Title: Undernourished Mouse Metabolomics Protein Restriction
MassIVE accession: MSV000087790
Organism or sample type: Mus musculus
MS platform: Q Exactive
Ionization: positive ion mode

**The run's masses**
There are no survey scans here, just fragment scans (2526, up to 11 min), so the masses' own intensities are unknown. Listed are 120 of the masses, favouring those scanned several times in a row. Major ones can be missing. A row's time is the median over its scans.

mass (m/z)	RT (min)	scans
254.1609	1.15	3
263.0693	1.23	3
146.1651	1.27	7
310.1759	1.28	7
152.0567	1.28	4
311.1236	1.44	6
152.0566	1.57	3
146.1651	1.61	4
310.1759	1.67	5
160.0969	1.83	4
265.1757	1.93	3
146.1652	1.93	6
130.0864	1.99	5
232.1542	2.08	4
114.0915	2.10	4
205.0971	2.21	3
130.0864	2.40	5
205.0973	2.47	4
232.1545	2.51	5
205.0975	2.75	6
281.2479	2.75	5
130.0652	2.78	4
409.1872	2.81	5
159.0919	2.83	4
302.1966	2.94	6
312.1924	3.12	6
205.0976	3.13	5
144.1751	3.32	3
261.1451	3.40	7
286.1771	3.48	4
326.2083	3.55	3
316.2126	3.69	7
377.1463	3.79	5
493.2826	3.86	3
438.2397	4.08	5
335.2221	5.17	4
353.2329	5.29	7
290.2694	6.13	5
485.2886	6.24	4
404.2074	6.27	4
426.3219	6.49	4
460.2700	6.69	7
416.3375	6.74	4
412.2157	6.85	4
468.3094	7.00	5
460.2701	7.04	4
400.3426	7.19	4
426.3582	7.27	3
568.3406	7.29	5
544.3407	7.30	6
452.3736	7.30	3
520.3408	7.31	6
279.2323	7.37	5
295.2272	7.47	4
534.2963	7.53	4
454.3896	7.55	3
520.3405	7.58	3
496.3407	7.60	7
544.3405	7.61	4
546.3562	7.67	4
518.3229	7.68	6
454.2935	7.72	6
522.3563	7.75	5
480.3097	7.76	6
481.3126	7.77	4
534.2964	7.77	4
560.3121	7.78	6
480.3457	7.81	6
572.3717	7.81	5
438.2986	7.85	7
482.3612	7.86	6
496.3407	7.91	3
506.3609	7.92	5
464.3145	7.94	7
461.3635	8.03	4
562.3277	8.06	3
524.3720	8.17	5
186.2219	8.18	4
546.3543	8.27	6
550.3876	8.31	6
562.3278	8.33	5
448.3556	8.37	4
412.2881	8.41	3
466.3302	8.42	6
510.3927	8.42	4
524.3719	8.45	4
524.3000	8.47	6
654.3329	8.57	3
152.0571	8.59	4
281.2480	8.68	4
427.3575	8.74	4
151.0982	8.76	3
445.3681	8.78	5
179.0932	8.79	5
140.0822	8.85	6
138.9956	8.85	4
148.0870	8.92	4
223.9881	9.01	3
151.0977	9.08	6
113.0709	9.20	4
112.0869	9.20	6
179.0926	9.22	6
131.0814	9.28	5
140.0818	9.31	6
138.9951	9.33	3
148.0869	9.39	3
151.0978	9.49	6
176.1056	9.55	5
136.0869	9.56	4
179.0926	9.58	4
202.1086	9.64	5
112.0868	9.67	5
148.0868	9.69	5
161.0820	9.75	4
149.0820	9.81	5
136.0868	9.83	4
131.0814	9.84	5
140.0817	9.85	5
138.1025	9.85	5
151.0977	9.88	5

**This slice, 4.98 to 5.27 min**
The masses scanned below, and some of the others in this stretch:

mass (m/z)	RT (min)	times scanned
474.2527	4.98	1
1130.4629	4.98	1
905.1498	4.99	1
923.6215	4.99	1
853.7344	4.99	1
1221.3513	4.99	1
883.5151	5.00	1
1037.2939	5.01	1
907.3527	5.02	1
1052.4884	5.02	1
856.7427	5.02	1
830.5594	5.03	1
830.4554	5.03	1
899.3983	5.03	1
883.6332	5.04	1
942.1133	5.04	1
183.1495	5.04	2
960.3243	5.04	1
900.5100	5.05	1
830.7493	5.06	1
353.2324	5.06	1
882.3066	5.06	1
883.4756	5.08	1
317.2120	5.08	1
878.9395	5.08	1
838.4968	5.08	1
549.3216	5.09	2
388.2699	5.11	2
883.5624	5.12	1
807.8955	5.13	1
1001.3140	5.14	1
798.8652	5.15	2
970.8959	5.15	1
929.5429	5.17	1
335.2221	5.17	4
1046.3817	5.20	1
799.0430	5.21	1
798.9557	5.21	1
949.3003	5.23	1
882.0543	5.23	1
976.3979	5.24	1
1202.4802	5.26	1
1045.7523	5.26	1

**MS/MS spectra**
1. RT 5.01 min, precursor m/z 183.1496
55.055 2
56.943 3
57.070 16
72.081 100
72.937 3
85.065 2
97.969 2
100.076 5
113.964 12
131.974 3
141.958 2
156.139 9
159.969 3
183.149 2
Likely formula C10H18N2O ([M+H]+, ion C10H19N2O+). Estimated probability 0.97.
Peak formulas, by exact mass:
  183.149 precursor
  156.139 C9H18NO+ (HCN lost)
  100.076 C5H10NO+ (C5H9N lost)
  72.081 C4H10N+
  57.070 C4H9+

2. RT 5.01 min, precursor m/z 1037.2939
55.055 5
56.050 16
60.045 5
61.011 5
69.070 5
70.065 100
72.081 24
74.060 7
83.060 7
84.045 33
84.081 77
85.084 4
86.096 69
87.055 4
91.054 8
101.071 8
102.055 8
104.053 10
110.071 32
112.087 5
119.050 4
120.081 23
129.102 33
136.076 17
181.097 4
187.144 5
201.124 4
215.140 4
Low-mass fragments fit 136.076 C8H10NO+, 129.102 C6H13N2O+, 120.081 C8H10N+, 110.071 C5H8N3+, 102.055 C4H8NO2+, 101.071 C4H9N2O+, 91.054 C7H7+, 86.096 C5H12N+, 84.081 C5H10N+, 84.045 C4H6NO+, 83.060 C4H7N2+, 74.060 C3H8NO+, 72.081 C4H10N+, 70.065 C4H8N+, 69.070 C5H9+, 60.045 C2H6NO+, 56.050 C3H6N+. Often a marker: 136.076 (tyrosine immonium), 120.081 (phenylalanine immonium), 110.071 (histidine immonium); isomers are possible.

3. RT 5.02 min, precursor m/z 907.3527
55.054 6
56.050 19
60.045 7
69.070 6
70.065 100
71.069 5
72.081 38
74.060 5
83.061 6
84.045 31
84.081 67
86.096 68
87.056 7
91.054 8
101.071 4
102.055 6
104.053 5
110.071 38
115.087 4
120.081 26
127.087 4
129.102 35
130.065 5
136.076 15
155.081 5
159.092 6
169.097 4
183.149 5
Low-mass fragments fit 159.092 C10H11N2+, 136.076 C8H10NO+, 130.065 C9H8N+, 129.102 C6H13N2O+, 120.081 C8H10N+, 110.071 C5H8N3+, 102.055 C4H8NO2+, 91.054 C7H7+, 87.056 C3H7N2O+, 86.096 C5H12N+, 84.081 C5H10N+, 84.045 C4H6NO+, 83.061 C4H7N2+, 72.081 C4H10N+, 70.065 C4H8N+, 69.070 C5H9+, 60.045 C2H6NO+, 56.050 C3H6N+, 55.054 C4H7+. Often a marker: 136.076 (tyrosine immonium), 120.081 (phenylalanine immonium), 110.071 (histidine immonium); isomers are possible.

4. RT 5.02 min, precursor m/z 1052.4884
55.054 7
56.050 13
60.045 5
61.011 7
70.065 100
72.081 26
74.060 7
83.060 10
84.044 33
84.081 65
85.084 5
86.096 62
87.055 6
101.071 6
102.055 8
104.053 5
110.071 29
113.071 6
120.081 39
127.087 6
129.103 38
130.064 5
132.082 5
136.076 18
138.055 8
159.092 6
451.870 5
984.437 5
Low-mass fragments fit 159.092 C10H11N2+, 138.055 C7H8NO2+, 136.076 C8H10NO+, 132.082 C9H10N+, 130.064 C9H8N+, 129.103 C6H13N2O+, 127.087 C6H11N2O+, 120.081 C8H10N+, 113.071 C5H9N2O+, 110.071 C5H8N3+, 102.055 C4H8NO2+, 101.071 C4H9N2O+, 87.055 C3H7N2O+, 86.096 C5H12N+, 84.081 C5H10N+, 84.044 C4H6NO+, 83.060 C4H7N2+, 74.060 C3H8NO+, 72.081 C4H10N+, 70.065 C4H8N+, 60.045 C2H6NO+, 56.050 C3H6N+, 55.054 C4H7+. Often a marker: 136.076 (tyrosine immonium), 120.081 (phenylalanine immonium), 110.071 (histidine immonium); isomers are possible.

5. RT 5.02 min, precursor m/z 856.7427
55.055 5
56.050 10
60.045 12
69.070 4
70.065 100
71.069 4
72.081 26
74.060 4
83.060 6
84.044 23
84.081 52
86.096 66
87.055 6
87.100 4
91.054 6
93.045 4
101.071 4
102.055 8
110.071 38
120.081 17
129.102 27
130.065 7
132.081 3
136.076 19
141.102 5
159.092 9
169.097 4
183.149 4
Low-mass fragments fit 159.092 C10H11N2+, 141.102 C7H13N2O+, 136.076 C8H10NO+, 130.065 C9H8N+, 129.102 C6H13N2O+, 120.081 C8H10N+, 110.071 C5H8N3+, 102.055 C4H8NO2+, 91.054 C7H7+, 87.055 C3H7N2O+, 86.096 C5H12N+, 84.081 C5H10N+, 84.044 C4H6NO+, 83.060 C4H7N2+, 72.081 C4H10N+, 70.065 C4H8N+, 60.045 C2H6NO+, 56.050 C3H6N+, 55.055 C4H7+. Often a marker: 136.076 (tyrosine immonium), 120.081 (phenylalanine immonium), 110.071 (histidine immonium); isomers are possible.

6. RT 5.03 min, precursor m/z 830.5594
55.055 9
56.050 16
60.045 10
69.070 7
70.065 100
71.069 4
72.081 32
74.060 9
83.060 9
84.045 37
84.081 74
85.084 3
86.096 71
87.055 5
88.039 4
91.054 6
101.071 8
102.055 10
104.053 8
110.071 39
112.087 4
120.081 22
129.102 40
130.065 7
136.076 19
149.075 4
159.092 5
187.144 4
Low-mass fragments fit 159.092 C10H11N2+, 136.076 C8H10NO+, 130.065 C9H8N+, 129.102 C6H13N2O+, 120.081 C8H10N+, 110.071 C5H8N3+, 102.055 C4H8NO2+, 101.071 C4H9N2O+, 91.054 C7H7+, 87.055 C3H7N2O+, 86.096 C5H12N+, 84.081 C5H10N+, 84.045 C4H6NO+, 83.060 C4H7N2+, 74.060 C3H8NO+, 72.081 C4H10N+, 70.065 C4H8N+, 69.070 C5H9+, 60.045 C2H6NO+, 56.050 C3H6N+, 55.055 C4H7+. Often a marker: 136.076 (tyrosine immonium), 120.081 (phenylalanine immonium), 110.071 (histidine immonium); isomers are possible.

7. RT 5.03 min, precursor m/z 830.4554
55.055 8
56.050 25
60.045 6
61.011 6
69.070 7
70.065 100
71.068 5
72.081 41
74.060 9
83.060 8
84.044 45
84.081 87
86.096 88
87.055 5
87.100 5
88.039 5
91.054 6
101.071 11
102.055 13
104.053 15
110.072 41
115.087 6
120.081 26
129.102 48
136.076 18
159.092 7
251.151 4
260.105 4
Low-mass fragments fit 159.092 C10H11N2+, 136.076 C8H10NO+, 129.102 C6H13N2O+, 120.081 C8H10N+, 115.087 C5H11N2O+, 110.072 C5H8N3+, 102.055 C4H8NO2+, 101.071 C4H9N2O+, 91.054 C7H7+, 86.096 C5H12N+, 84.081 C5H10N+, 84.044 C4H6NO+, 83.060 C4H7N2+, 74.060 C3H8NO+, 72.081 C4H10N+, 70.065 C4H8N+, 69.070 C5H9+, 60.045 C2H6NO+, 56.050 C3H6N+, 55.055 C4H7+. Often a marker: 136.076 (tyrosine immonium), 120.081 (phenylalanine immonium), 110.072 (histidine immonium); isomers are possible.

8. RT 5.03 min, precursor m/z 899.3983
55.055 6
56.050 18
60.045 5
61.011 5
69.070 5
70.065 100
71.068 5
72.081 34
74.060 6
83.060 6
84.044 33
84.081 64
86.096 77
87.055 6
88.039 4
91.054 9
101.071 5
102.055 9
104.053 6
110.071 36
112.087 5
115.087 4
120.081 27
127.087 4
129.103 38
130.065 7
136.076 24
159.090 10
Low-mass fragments fit 136.076 C8H10NO+, 130.065 C9H8N+, 129.103 C6H13N2O+, 120.081 C8H10N+, 110.071 C5H8N3+, 102.055 C4H8NO2+, 101.071 C4H9N2O+, 91.054 C7H7+, 87.055 C3H7N2O+, 86.096 C5H12N+, 84.081 C5H10N+, 84.044 C4H6NO+, 83.060 C4H7N2+, 74.060 C3H8NO+, 72.081 C4H10N+, 70.065 C4H8N+, 69.070 C5H9+, 60.045 C2H6NO+, 56.050 C3H6N+, 55.055 C4H7+. Often a marker: 136.076 (tyrosine immonium), 120.081 (phenylalanine immonium), 110.071 (histidine immonium); isomers are possible.

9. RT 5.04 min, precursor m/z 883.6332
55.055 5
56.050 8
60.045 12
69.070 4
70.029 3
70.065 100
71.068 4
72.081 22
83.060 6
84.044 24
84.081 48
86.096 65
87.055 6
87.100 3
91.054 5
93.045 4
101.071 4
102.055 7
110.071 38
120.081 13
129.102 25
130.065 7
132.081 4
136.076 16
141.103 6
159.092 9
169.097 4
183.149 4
Low-mass fragments fit 159.092 C10H11N2+, 141.103 C7H13N2O+, 136.076 C8H10NO+, 130.065 C9H8N+, 129.102 C6H13N2O+, 120.081 C8H10N+, 110.071 C5H8N3+, 102.055 C4H8NO2+, 91.054 C7H7+, 87.055 C3H7N2O+, 86.096 C5H12N+, 84.081 C5H10N+, 84.044 C4H6NO+, 83.060 C4H7N2+, 72.081 C4H10N+, 70.065 C4H8N+, 60.045 C2H6NO+, 56.050 C3H6N+. Often a marker: 136.076 (tyrosine immonium), 110.071 (histidine immonium), 86.096 (leucine or isoleucine immonium); isomers are possible.

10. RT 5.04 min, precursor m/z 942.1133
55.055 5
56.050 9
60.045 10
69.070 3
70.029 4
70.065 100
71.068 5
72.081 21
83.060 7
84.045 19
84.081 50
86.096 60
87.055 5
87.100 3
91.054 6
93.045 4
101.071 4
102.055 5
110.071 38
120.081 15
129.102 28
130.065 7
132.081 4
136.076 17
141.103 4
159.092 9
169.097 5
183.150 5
Low-mass fragments fit 159.092 C10H11N2+, 136.076 C8H10NO+, 130.065 C9H8N+, 129.102 C6H13N2O+, 120.081 C8H10N+, 110.071 C5H8N3+, 102.055 C4H8NO2+, 91.054 C7H7+, 87.055 C3H7N2O+, 86.096 C5H12N+, 84.081 C5H10N+, 84.045 C4H6NO+, 83.060 C4H7N2+, 72.081 C4H10N+, 70.065 C4H8N+, 60.045 C2H6NO+, 56.050 C3H6N+. Often a marker: 136.076 (tyrosine immonium), 110.071 (histidine immonium), 86.096 (leucine or isoleucine immonium); isomers are possible.

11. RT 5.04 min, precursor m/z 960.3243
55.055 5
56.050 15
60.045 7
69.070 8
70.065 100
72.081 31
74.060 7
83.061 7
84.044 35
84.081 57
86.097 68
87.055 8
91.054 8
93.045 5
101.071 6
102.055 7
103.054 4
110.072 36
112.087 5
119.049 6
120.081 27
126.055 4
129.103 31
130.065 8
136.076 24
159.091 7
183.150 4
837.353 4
Low-mass fragments fit 159.091 C10H11N2+, 136.076 C8H10NO+, 130.065 C9H8N+, 129.103 C6H13N2O+, 120.081 C8H10N+, 102.055 C4H8NO2+, 101.071 C4H9N2O+, 93.045 C5H5N2+, 91.054 C7H7+, 87.055 C3H7N2O+, 86.097 C5H12N+, 84.081 C5H10N+, 84.044 C4H6NO+, 83.061 C4H7N2+, 74.060 C3H8NO+, 72.081 C4H10N+, 70.065 C4H8N+, 69.070 C5H9+, 60.045 C2H6NO+, 56.050 C3H6N+, 55.055 C4H7+. Often a marker: 136.076 (tyrosine immonium), 120.081 (phenylalanine immonium), 86.097 (leucine or isoleucine immonium); isomers are possible.

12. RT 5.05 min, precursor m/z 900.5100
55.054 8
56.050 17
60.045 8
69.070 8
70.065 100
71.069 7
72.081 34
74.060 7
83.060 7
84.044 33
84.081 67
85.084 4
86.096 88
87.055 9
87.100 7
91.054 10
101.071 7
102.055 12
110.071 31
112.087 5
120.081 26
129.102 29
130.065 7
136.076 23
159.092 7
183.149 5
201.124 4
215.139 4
Low-mass fragments fit 159.092 C10H11N2+, 136.076 C8H10NO+, 130.065 C9H8N+, 129.102 C6H13N2O+, 120.081 C8H10N+, 112.087 C5H10N3+, 110.071 C5H8N3+, 102.055 C4H8NO2+, 101.071 C4H9N2O+, 91.054 C7H7+, 87.055 C3H7N2O+, 86.096 C5H12N+, 84.081 C5H10N+, 84.044 C4H6NO+, 83.060 C4H7N2+, 74.060 C3H8NO+, 72.081 C4H10N+, 70.065 C4H8N+, 69.070 C5H9+, 60.045 C2H6NO+, 56.050 C3H6N+, 55.054 C4H7+. Often a marker: 136.076 (tyrosine immonium), 120.081 (phenylalanine immonium), 110.071 (histidine immonium); isomers are possible.

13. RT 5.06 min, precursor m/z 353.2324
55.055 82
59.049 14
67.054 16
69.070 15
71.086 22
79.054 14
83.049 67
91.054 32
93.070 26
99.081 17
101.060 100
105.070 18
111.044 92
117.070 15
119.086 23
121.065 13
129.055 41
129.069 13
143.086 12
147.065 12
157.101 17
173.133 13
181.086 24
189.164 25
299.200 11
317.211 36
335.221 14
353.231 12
Composition C20H33O5+; not identified further. Estimated probability 1.00.
Peak formulas, by exact mass:
  353.231 precursor
  335.221 C20H31O4+ (H2O lost)
  317.211 C20H29O3+ (2 H2O lost)
  299.200 C20H27O2+ (3 H2O lost)
  189.164 C14H21+
  181.086 C10H13O3+
  173.133 C13H17+
  157.101 C12H13+
  147.065 C6H11O4+
  143.086 C11H11+
  129.069 C10H9+
  129.055 C6H9O3+
  121.065 C8H9O+
  119.086 C9H11+
  117.070 C9H9+
  111.044 C6H7O2+
  105.070 C8H9+
  101.060 C5H9O2+
  99.081 C6H11O+
  93.070 C7H9+
  91.054 C7H7+
  83.049 C5H7O+
  79.054 C6H7+
  71.086 C5H11+
  69.070 C5H9+
  67.054 C5H7+
  59.049 C3H7O+
  55.055 C4H7+

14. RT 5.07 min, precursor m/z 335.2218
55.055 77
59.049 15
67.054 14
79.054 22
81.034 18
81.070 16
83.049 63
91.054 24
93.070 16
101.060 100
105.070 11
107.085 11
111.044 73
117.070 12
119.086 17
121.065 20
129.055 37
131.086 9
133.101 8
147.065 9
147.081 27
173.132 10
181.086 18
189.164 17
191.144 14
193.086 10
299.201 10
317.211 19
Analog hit: a known compound | CCC=CCC(O)C=CC1C(O)CC2OC(=CCCCC(=O)O)CC21 | [M+H]+ | delta -15.9949 | -O. So [M+H]+ of C20H30O4. The scaffold is a hypothesis.
Peak formulas, by exact mass:
  317.211 C20H29O3+ (H2O lost)
  299.201 C20H27O2+ (2 H2O lost)
  181.086 C10H13O3+
  147.081 C10H11O+
  147.065 C6H11O4+
  131.086 C10H11+
  129.055 C6H9O3+
  121.065 C8H9O+
  119.086 C9H11+
  117.070 C9H9+
  111.044 C6H7O2+
  107.085 C8H11+
  105.070 C8H9+
  101.060 C5H9O2+
  93.070 C7H9+
  91.054 C7H7+
  83.049 C5H7O+
  81.070 C6H9+
  79.054 C6H7+
  67.054 C5H7+
  55.055 C4H7+

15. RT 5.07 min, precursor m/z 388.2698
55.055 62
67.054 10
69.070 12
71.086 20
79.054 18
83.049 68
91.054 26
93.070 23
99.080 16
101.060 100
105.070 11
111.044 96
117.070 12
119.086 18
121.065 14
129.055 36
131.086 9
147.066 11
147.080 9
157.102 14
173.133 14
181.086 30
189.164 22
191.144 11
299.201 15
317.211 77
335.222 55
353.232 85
Tentatively 6-keto-PGF1a, CCCCCC(O)C=CC1C(O)CC(O)C1CC(=O)CCCCC(=O)O (C20H34O6, [M+NH4]+). Estimated probability 0.61. Likely class: Fatty Acyls.
Peak formulas, by exact mass:
  353.232 C20H33O5+ (H2O + NH3 lost)
  335.222 C20H31O4+ (2 H2O + NH3 lost)
  317.211 C20H29O3+
  299.201 C20H27O2+
  191.144 C13H19O+
  189.164 C14H21+
  181.086 C10H13O3+
  173.133 C13H17+
  157.102 C12H13+
  147.080 C10H11O+
  147.066 C6H11O4+
  131.086 C10H11+
  129.055 C6H9O3+
  121.065 C8H9O+
  119.086 C9H11+
  117.070 C9H9+
  111.044 C6H7O2+
  105.070 C8H9+
  101.060 C5H9O2+
  99.080 C6H11O+
  93.070 C7H9+
  91.054 C7H7+
  83.049 C5H7O+
  79.054 C6H7+
  71.086 C5H11+
  69.070 C5H9+
  67.054 C5H7+
  55.055 C4H7+
Candidates for C20H34O6 [M+NH4]+, with the chance of each:
  6-keto-PGF1a, CCCCCC(O)C=CC1C(O)CC(O)C1CC(=O)CCCCC(=O)O: 0.61
  CCCCCC(O)C=CC1C(O)CC2OC(C(O)CCCC(=O)O)CC21: 0.05
  CCCCCC=CCC(O)C=CC(O)C1CC(O)C(CCCC(=O)O)O1: 0.04
  not listed: 0.30

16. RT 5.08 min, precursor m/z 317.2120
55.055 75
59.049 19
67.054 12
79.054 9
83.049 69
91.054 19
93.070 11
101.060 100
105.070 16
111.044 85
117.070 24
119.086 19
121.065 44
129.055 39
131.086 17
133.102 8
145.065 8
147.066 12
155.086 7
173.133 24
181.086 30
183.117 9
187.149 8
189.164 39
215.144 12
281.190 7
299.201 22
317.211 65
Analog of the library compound (CCC=CCC(O)C=CC1C(O)CC2OC(=CCCCC(=O)O)CC21); mass difference -34.0055, -H2O2. Formula C20H28O3, [M+H]+. The formula is firmer than the structure.
Peak formulas, by exact mass:
  317.211 precursor
  299.201 C20H27O2+ (H2O lost)
  281.190 C20H25O+ (2 H2O lost)
  187.149 C14H19+
  181.086 C10H13O3+
  145.065 C10H9O+
  131.086 C10H11+
  129.055 C6H9O3+
  121.065 C8H9O+
  119.086 C9H11+
  117.070 C9H9+
  111.044 C6H7O2+
  105.070 C8H9+
  101.060 C5H9O2+
  93.070 C7H9+
  91.054 C7H7+
  83.049 C5H7O+
  79.054 C6H7+
  67.054 C5H7+
  55.055 C4H7+

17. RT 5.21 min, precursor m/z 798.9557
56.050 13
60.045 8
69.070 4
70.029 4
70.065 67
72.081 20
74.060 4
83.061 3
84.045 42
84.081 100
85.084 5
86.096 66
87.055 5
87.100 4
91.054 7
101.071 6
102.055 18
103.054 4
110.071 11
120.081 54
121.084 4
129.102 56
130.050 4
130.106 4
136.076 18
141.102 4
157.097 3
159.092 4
Low-mass fragments fit 136.076 C8H10NO+, 129.102 C6H13N2O+, 120.081 C8H10N+, 110.071 C5H8N3+, 102.055 C4H8NO2+, 101.071 C4H9N2O+, 91.054 C7H7+, 86.096 C5H12N+, 84.081 C5H10N+, 84.045 C4H6NO+, 72.081 C4H10N+, 70.065 C4H8N+, 60.045 C2H6NO+, 56.050 C3H6N+. Often a marker: 136.076 (tyrosine immonium), 120.081 (phenylalanine immonium), 86.096 (leucine or isoleucine immonium); isomers are possible.

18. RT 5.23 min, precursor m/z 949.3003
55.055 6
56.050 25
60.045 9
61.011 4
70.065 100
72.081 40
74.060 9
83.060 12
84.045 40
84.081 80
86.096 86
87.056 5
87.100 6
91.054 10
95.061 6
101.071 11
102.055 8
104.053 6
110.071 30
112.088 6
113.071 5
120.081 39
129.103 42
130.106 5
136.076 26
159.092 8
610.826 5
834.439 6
Low-mass fragments fit 159.092 C10H11N2+, 136.076 C8H10NO+, 129.103 C6H13N2O+, 120.081 C8H10N+, 113.071 C5H9N2O+, 110.071 C5H8N3+, 102.055 C4H8NO2+, 101.071 C4H9N2O+, 95.061 C5H7N2+, 91.054 C7H7+, 86.096 C5H12N+, 84.081 C5H10N+, 84.045 C4H6NO+, 83.060 C4H7N2+, 74.060 C3H8NO+, 72.081 C4H10N+, 70.065 C4H8N+, 60.045 C2H6NO+, 56.050 C3H6N+, 55.055 C4H7+. Often a marker: 136.076 (tyrosine immonium), 120.081 (phenylalanine immonium), 110.071 (histidine immonium); isomers are possible.

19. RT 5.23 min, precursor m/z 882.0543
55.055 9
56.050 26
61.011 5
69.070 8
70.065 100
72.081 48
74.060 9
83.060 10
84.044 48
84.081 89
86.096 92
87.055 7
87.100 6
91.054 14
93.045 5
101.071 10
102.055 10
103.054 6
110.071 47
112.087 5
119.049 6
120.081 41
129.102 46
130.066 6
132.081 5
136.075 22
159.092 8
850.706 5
Low-mass fragments fit 159.092 C10H11N2+, 132.081 C9H10N+, 130.066 C9H8N+, 129.102 C6H13N2O+, 120.081 C8H10N+, 112.087 C5H10N3+, 110.071 C5H8N3+, 103.054 C8H7+, 102.055 C4H8NO2+, 101.071 C4H9N2O+, 91.054 C7H7+, 87.055 C3H7N2O+, 86.096 C5H12N+, 84.081 C5H10N+, 84.044 C4H6NO+, 83.060 C4H7N2+, 74.060 C3H8NO+, 72.081 C4H10N+, 70.065 C4H8N+, 69.070 C5H9+, 56.050 C3H6N+, 55.055 C4H7+. Often a marker: 120.081 (phenylalanine immonium), 110.071 (histidine immonium), 86.096 (leucine or isoleucine immonium); isomers are possible.

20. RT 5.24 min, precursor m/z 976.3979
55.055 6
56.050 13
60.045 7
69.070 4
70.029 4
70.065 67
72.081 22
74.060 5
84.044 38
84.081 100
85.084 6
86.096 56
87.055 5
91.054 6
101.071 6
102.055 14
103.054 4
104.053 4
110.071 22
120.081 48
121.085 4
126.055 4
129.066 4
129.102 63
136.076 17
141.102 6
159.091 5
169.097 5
Low-mass fragments fit 141.102 C7H13N2O+, 136.076 C8H10NO+, 129.102 C6H13N2O+, 120.081 C8H10N+, 110.071 C5H8N3+, 102.055 C4H8NO2+, 101.071 C4H9N2O+, 91.054 C7H7+, 86.096 C5H12N+, 84.081 C5H10N+, 84.044 C4H6NO+, 74.060 C3H8NO+, 72.081 C4H10N+, 70.065 C4H8N+, 60.045 C2H6NO+, 56.050 C3H6N+, 55.055 C4H7+. Often a marker: 136.076 (tyrosine immonium), 120.081 (phenylalanine immonium), 110.071 (histidine immonium); isomers are possible.

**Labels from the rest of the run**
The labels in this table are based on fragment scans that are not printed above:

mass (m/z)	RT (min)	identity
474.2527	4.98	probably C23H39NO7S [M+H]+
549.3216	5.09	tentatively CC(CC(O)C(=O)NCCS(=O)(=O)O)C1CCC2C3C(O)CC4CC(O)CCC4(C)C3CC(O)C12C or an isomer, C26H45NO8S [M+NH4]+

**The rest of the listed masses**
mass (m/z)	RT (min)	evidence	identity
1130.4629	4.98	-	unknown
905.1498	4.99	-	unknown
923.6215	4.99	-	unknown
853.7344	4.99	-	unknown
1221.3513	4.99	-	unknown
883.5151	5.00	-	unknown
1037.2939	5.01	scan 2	unknown
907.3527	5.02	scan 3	unknown
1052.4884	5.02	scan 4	unknown
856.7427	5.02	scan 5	unknown
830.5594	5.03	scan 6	unknown
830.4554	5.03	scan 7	unknown
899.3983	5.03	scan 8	unknown
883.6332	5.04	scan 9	unknown
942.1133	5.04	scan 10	unknown
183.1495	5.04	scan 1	probably C10H18N2O [M+H]+
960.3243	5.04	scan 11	unknown
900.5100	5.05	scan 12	unknown
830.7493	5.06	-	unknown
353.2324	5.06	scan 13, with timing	probably [M+H-H2O]+ of the molecule that gives 388.2699 (tentatively 6-keto-PGF1a)
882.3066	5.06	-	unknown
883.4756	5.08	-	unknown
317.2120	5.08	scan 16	probably C20H28O3 [M+H]+
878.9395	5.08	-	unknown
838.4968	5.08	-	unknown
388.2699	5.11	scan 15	tentatively 6-keto-PGF1a, C20H34O6 [M+NH4]+
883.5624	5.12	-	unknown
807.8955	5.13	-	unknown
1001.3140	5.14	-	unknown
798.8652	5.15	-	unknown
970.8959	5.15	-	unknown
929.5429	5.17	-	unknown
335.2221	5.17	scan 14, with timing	probably [M+H-2H2O]+ of the molecule that gives 388.2699 (tentatively 6-keto-PGF1a)
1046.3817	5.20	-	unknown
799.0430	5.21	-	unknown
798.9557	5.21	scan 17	unknown
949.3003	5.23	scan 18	unknown
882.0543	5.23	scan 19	unknown
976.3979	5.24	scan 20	unknown
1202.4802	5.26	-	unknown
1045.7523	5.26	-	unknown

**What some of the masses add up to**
- At 5.11 min, 3 masses probably come from one molecule, tentatively 6-keto-PGF1a (C20H34O6): 388.2699 [M+NH4]+, 353.2324 [M+H-H2O]+ and 335.2221 [M+H-2H2O]+.